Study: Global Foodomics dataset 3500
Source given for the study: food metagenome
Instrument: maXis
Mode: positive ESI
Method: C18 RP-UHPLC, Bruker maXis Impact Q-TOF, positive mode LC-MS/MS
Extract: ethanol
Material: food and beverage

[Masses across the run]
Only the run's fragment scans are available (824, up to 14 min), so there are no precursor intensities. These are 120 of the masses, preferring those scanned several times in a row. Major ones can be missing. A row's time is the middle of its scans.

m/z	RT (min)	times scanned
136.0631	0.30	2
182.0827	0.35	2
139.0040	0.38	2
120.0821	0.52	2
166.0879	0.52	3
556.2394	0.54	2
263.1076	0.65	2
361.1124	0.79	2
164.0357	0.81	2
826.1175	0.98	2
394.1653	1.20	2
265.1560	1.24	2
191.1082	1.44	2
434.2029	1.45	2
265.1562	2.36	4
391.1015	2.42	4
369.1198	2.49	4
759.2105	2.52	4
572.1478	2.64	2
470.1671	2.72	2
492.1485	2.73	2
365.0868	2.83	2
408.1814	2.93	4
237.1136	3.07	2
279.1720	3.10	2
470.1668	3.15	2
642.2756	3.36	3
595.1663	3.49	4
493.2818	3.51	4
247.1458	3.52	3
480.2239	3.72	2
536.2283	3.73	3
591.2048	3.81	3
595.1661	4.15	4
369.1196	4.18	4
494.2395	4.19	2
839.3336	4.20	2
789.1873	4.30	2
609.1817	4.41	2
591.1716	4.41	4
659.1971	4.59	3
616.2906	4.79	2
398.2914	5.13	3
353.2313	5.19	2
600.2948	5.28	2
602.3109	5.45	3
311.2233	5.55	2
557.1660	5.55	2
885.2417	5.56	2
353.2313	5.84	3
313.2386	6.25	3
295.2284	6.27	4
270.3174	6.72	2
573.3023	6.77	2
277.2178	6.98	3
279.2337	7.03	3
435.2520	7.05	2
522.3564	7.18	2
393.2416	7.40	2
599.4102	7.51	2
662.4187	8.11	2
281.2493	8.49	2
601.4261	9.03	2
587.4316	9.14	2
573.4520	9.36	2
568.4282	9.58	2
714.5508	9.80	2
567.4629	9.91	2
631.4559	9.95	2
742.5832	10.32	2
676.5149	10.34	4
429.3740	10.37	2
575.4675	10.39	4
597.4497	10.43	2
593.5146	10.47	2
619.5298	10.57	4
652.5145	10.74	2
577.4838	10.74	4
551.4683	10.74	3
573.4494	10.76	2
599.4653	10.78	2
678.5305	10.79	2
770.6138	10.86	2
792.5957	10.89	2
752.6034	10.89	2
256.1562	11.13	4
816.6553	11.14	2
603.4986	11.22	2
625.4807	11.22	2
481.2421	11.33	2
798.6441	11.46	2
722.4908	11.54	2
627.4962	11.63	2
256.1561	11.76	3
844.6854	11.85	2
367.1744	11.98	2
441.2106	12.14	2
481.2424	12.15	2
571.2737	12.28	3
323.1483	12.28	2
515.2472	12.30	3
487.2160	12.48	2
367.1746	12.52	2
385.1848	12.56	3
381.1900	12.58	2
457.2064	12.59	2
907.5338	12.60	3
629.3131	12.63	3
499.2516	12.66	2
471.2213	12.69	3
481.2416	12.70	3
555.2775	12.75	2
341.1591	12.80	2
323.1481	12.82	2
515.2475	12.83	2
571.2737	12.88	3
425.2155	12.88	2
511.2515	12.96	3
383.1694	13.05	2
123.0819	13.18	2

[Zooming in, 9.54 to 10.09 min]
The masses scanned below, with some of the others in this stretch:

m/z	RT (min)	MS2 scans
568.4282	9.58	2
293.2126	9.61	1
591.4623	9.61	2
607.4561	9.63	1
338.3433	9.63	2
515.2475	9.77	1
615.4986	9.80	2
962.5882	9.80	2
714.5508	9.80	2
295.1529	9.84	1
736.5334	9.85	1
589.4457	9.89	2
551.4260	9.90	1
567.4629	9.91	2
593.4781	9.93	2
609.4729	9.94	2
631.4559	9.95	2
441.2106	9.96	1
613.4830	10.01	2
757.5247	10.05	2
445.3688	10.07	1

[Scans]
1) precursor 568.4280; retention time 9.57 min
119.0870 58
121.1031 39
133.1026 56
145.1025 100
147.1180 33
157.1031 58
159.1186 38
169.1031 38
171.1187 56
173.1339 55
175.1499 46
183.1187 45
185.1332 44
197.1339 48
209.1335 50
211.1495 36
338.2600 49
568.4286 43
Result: By mass alone: 159.1186 C12H15+, 157.1031 C12H13+, 121.1031 C9H13+, 119.0870 C9H11+. Tentative formulas, best first: C32H58NO7+ 0.10.

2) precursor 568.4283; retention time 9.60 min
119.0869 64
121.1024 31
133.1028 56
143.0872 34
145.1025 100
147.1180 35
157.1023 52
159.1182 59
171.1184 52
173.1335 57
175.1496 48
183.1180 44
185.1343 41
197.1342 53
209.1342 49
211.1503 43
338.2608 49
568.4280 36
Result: By mass alone: 143.0872 C11H11+, 133.1028 C10H13+, 119.0869 C9H11+.

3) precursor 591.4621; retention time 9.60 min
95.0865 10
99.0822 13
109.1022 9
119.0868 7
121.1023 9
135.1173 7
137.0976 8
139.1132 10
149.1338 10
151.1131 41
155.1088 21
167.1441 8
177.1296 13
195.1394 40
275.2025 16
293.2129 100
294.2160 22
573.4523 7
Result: Tentative formulas, best first: C36H63O6+ 0.84. Top candidate: [M+H]+ of C36H62O6. Under C36H63O6+: fragment formulas: 573.4523 C36H61O5+, 293.2129 C18H29O3+, 275.2025 C18H27O2+, 195.1394 C12H19O2+, 177.1296 C12H17O+, 167.1441 C11H19O+, 155.1088 C9H15O2+, 151.1131 C10H15O+, 149.1338 C11H17+, 139.1132 C9H15O+, 137.0976 C9H13O+, 135.1173 C10H15+, 121.1023 C9H13+, 119.0868 C9H11+, 109.1022 C8H13+, 99.0822 C6H11O+, 95.0865 C7H11+.

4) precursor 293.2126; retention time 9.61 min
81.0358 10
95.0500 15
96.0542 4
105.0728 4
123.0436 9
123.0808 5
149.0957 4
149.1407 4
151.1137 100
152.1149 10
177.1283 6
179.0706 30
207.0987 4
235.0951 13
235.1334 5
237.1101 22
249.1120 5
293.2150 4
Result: C18H29O3+; most likely C18H28O3 as [M+H]+. No structure assigned. Confidence 0.72.
Peaks:
  81.0358 = C5H5O+
  95.0500 = C6H7O+ (C12H22O2 lost)
  123.0436 = C7H7O2+ (C11H22O lost)
  123.0808 = C8H11O+ (C10H18O2 lost)
  151.1137 = C10H15O+ (C8H14O2 lost)
  177.1283 = C12H17O+ (C6H12O2 lost)
  179.0706 = C10H11O3+ (C8H18 lost)
  235.1334 = C14H19O3+ (C4H10 lost)
  293.2150 = C18H29O3+ (precursor)

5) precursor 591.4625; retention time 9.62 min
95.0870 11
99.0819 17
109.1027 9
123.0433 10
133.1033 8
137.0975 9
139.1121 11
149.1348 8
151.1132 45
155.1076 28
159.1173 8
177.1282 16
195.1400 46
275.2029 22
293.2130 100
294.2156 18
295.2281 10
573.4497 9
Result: By mass alone: 149.1348 C11H17+, 109.1027 C8H13+, 95.0870 C7H11+.

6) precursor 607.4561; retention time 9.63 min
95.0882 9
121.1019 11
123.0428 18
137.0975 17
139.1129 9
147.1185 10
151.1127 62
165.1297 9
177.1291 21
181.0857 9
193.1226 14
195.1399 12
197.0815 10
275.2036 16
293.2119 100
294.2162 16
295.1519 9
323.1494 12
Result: By mass alone: 147.1185 C11H15+.

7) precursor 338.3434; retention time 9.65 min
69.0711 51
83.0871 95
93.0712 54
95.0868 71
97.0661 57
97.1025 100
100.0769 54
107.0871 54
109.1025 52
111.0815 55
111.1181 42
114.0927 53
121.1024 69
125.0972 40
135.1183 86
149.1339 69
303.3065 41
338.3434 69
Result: C22H44NO+; most likely C22H43NO as [M+H]+. No structure assigned. Confidence 0.96. Class: Fatty Acyls.
Peaks:
  69.0711 = C5H9+
  83.0871 = C6H11+
  93.0712 = C7H9+
  95.0868 = C7H11+
  97.0661 = C6H9O+
  97.1025 = C7H13+
  100.0769 = C5H10NO+
  107.0871 = C8H11+
  109.1025 = C8H13+
  111.0815 = C7H11O+
  111.1181 = C8H15+
  114.0927 = C6H12NO+
  121.1024 = C9H13+
  125.0972 = C8H13O+
  135.1183 = C10H15+
  149.1339 = C11H17+
  303.3065 = C22H39+ (H2O + NH3 lost)
  338.3434 = C22H44NO+ (precursor)

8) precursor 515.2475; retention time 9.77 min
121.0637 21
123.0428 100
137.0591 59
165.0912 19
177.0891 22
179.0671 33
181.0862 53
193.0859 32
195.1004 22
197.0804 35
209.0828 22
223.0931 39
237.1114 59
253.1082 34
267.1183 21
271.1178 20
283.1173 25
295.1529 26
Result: Best ion formula, uncertain: C23H40NaO11+. A better scan would help confirm this. Confidence 0.72.
Peaks:
  121.0637 = C6H10NaO+
  123.0428 = C5H8NaO2+
  137.0591 = C6H10NaO2+
  177.0891 = C9H14NaO2+
  195.1004 = C9H16NaO3+
  197.0804 = C8H14NaO4+
  237.1114 = C11H18NaO4+
  295.1529 = C14H24NaO5+

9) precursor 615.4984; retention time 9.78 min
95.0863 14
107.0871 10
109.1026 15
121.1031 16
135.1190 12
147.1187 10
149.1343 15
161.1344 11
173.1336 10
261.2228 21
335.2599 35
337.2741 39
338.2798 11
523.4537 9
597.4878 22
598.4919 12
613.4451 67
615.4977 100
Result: Composition C39H67O5+; not identified further. A better scan would help confirm this. Confidence 0.95.
Peaks:
  95.0863 = C7H11+
  107.0871 = C8H11+
  109.1026 = C8H13+
  121.1031 = C9H13+
  135.1190 = C10H15+
  147.1187 = C11H15+
  149.1343 = C11H17+
  161.1344 = C12H17+
  173.1336 = C13H17+
  261.2228 = C18H29O+
  335.2599 = C21H35O3+
  337.2741 = C21H37O3+
  523.4537 = C36H59O2+ (C3H8O3 lost)
  597.4878 = C39H65O4+ (H2O lost)
  615.4977 = C39H67O5+ (precursor)

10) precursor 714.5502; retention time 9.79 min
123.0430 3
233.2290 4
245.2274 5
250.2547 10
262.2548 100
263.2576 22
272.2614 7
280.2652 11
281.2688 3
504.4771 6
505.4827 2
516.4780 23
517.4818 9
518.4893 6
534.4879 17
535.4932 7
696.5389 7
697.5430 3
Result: A weak lead: HexCer 34:2;O3, C40H75NO9, [M+H]+. Confidence 0.53.
Peaks:
  245.2274 = C18H29+
  250.2547 = C17H32N+
  262.2548 = C18H32N+
  272.2614 = C16H34NO2+
  280.2652 = C18H34NO+
  504.4771 = C33H62NO2+
  516.4780 = C34H62NO2+ (C6H14O7 lost)
  534.4879 = C34H64NO3+ (C6H12O6 lost)

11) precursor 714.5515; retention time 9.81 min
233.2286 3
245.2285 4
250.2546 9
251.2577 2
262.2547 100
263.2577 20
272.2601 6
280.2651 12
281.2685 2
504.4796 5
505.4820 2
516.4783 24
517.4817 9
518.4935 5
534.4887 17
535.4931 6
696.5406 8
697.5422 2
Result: A weak lead: HexCer 34:2;O3, C40H75NO9, [M+H]+. Confidence 0.53.
Peaks:
  245.2285 = C18H29+
  250.2546 = C17H32N+
  262.2547 = C18H32N+
  272.2601 = C16H34NO2+
  280.2651 = C18H34NO+
  504.4796 = C33H62NO2+
  516.4783 = C34H62NO2+ (C6H14O7 lost)
  518.4935 = C34H64NO2+ (C6H12O7 lost)
  534.4887 = C34H64NO3+ (C6H12O6 lost)
  696.5406 = C40H74NO8+ (H2O lost)

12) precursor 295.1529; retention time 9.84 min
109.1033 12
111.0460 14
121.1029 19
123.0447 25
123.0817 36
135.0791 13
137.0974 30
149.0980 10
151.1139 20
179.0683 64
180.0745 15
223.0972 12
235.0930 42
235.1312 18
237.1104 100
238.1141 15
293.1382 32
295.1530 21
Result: Losses from the precursor: C2H4O2 to 235.1312. By mass alone: 121.1029 C9H13+, 109.1033 C8H13+.

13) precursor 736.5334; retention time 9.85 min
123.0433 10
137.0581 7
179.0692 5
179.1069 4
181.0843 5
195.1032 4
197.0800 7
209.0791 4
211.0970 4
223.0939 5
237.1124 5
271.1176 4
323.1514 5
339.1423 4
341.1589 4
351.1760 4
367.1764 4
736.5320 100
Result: Elutes with scan 10, and together they fit one molecule, C40H75NO9, as [M+H]+ there and [M+Na]+ here. The ion is then C40H75NNaO9+.
Peaks:
  123.0433 = C5H8NaO2+
  137.0581 = C6H10NaO2+
  179.0692 = C8H12NaO3+
  181.0843 = C8H14NaO3+
  197.0800 = C8H14NaO4+
  223.0939 = C10H16NaO4+
  736.5320 = C40H75NNaO9+ (precursor)

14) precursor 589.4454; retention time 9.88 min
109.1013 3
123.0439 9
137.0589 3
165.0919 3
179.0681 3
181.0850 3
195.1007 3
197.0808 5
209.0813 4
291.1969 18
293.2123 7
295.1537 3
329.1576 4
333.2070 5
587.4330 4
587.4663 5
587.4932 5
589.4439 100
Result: Tentative formulas, best first: C34H62NaO6+ 0.27.

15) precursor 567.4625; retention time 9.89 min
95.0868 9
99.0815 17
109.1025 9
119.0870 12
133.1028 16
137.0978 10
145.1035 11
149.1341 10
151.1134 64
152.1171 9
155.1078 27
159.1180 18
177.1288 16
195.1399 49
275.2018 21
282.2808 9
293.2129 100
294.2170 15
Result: By mass alone: 133.1028 C10H13+, 119.0870 C9H11+, 109.1025 C8H13+, 95.0868 C7H11+.

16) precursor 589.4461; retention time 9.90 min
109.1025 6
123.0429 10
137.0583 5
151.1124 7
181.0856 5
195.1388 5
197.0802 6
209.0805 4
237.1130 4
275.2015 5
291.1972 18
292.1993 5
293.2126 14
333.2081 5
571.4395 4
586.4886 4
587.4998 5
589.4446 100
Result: Losses from the precursor: H2O to 571.4395. By mass alone: 109.1025 C8H13+.

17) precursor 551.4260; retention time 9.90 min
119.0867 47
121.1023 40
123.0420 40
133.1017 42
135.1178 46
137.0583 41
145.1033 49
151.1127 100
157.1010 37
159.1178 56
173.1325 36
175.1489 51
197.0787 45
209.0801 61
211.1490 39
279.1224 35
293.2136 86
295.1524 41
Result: By mass alone: 145.1033 C11H13+.

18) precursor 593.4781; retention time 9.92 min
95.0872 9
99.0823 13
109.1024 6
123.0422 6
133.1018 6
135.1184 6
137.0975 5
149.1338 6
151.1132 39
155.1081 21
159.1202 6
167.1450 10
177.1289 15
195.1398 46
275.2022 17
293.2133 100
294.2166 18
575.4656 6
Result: Best ion formula, uncertain: C36H65O6+. Confidence 0.81.
Peaks:
  95.0872 = C7H11+
  99.0823 = C6H11O+
  109.1024 = C8H13+
  133.1018 = C10H13+
  135.1184 = C10H15+
  137.0975 = C9H13O+
  149.1338 = C11H17+
  151.1132 = C10H15O+
  155.1081 = C9H15O2+
  167.1450 = C11H19O+
  177.1289 = C12H17O+
  195.1398 = C12H19O2+
  275.2022 = C18H27O2+
  293.2133 = C18H29O3+

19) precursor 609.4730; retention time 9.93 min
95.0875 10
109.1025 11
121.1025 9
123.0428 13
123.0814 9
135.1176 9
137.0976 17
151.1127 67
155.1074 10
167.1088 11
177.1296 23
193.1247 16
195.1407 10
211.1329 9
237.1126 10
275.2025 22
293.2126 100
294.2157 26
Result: Best ion formula, uncertain: C32H67NO7P+. What was isolated is the M+1 isotope of that ion. Confidence 0.62.

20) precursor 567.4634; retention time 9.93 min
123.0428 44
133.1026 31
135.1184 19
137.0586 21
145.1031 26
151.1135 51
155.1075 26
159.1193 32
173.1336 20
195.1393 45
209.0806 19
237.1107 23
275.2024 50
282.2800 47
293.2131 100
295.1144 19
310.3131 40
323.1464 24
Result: By mass alone: 145.1031 C11H13+, 135.1184 C10H15+.

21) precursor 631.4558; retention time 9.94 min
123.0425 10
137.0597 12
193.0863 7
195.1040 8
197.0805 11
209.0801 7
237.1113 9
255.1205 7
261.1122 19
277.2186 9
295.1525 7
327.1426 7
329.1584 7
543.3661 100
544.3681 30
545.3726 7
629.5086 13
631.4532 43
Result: Tentative formulas, best first: C33H63N2O9+ 0.17.

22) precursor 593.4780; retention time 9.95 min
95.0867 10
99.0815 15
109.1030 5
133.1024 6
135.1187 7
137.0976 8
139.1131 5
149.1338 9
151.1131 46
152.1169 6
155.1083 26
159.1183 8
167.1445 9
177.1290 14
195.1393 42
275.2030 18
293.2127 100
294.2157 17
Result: Best ion formula, uncertain: C36H65O6+. Confidence 0.81.
Peaks:
  95.0867 = C7H11+
  99.0815 = C6H11O+
  109.1030 = C8H13+
  133.1024 = C10H13+
  135.1187 = C10H15+
  137.0976 = C9H13O+
  139.1131 = C9H15O+
  149.1338 = C11H17+
  151.1131 = C10H15O+
  155.1083 = C9H15O2+
  159.1183 = C12H15+
  167.1445 = C11H19O+
  177.1290 = C12H17O+
  195.1393 = C12H19O2+
  275.2030 = C18H27O2+
  293.2127 = C18H29O3+

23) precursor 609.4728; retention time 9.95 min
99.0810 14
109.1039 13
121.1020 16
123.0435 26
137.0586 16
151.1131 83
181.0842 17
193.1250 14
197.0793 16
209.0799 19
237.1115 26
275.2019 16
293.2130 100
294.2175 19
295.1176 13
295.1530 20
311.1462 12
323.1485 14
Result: Best ion formula, uncertain: C32H67NO7P+. What was isolated is the M+1 isotope of that ion. Confidence 0.56.

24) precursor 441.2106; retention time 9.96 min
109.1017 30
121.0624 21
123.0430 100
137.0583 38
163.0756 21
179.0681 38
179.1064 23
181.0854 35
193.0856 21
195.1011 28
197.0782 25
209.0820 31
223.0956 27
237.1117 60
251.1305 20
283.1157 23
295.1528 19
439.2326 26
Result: C20H34NaO9+; most likely C20H34O9 as [M+Na]+. No structure assigned. A better scan would help confirm this. Confidence 0.74.
Peaks:
  109.1017 = C8H13+
  121.0624 = C6H10NaO+
  123.0430 = C5H8NaO2+
  137.0583 = C6H10NaO2+
  179.0681 = C8H12NaO3+
  179.1064 = C9H16NaO2+
  181.0854 = C8H14NaO3+
  193.0856 = C9H14NaO3+
  195.1011 = C9H16NaO3+
  223.0956 = C10H16NaO4+
  237.1117 = C11H18NaO4+
  283.1157 = C12H20NaO6+ (C8H14O3 lost)
  295.1528 = C14H24NaO5+ (C6H10O4 lost)

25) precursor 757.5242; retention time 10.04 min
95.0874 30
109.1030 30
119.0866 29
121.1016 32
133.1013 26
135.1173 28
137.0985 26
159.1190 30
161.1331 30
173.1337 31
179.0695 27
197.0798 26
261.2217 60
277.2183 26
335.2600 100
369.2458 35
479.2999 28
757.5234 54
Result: By mass alone: 159.1190 C12H15+, 109.1030 C8H13+, 95.0874 C7H11+.

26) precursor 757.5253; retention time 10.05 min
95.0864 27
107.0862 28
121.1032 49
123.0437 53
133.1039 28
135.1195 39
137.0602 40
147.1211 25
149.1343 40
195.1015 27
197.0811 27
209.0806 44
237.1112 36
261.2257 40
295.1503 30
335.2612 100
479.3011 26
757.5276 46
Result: By mass alone: 149.1343 C11H17+, 135.1195 C10H15+, 121.1032 C9H13+.

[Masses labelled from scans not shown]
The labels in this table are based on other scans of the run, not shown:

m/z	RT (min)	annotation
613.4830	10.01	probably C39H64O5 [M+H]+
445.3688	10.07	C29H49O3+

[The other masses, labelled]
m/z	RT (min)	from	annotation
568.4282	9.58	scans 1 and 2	unassigned
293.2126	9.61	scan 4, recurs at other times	probably C18H28O3 [M+H]+ (perhaps background, or a peak's tail)
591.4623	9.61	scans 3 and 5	unassigned
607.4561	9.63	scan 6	unassigned
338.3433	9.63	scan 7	probably C22H43NO [M+H]+
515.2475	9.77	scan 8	tentatively C23H40NaO11+
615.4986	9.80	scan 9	probably C39H67O5+
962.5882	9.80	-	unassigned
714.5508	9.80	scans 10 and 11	tentatively HexCer 34:2;O3, C40H75NO9 [M+H]+
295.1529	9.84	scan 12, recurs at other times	unassigned (perhaps background, or a peak's tail)
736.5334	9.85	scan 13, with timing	probably [M+Na]+ of the molecule that gives 714.5508 (tentatively HexCer 34:2;O3)
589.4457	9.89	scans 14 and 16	unassigned
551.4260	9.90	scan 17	unassigned
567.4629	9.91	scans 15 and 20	unassigned
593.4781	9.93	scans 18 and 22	tentatively C36H65O6+
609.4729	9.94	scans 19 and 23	perhaps an isotope peak of C32H67NO7P+
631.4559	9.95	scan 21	unassigned
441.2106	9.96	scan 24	probably C20H34O9 [M+Na]+
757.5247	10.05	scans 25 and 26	unassigned

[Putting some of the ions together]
- At 9.80 min, 2 masses probably come from one molecule, tentatively HexCer 34:2;O3 (C40H75NO9): 714.5508 [M+H]+ and 736.5334 [M+Na]+.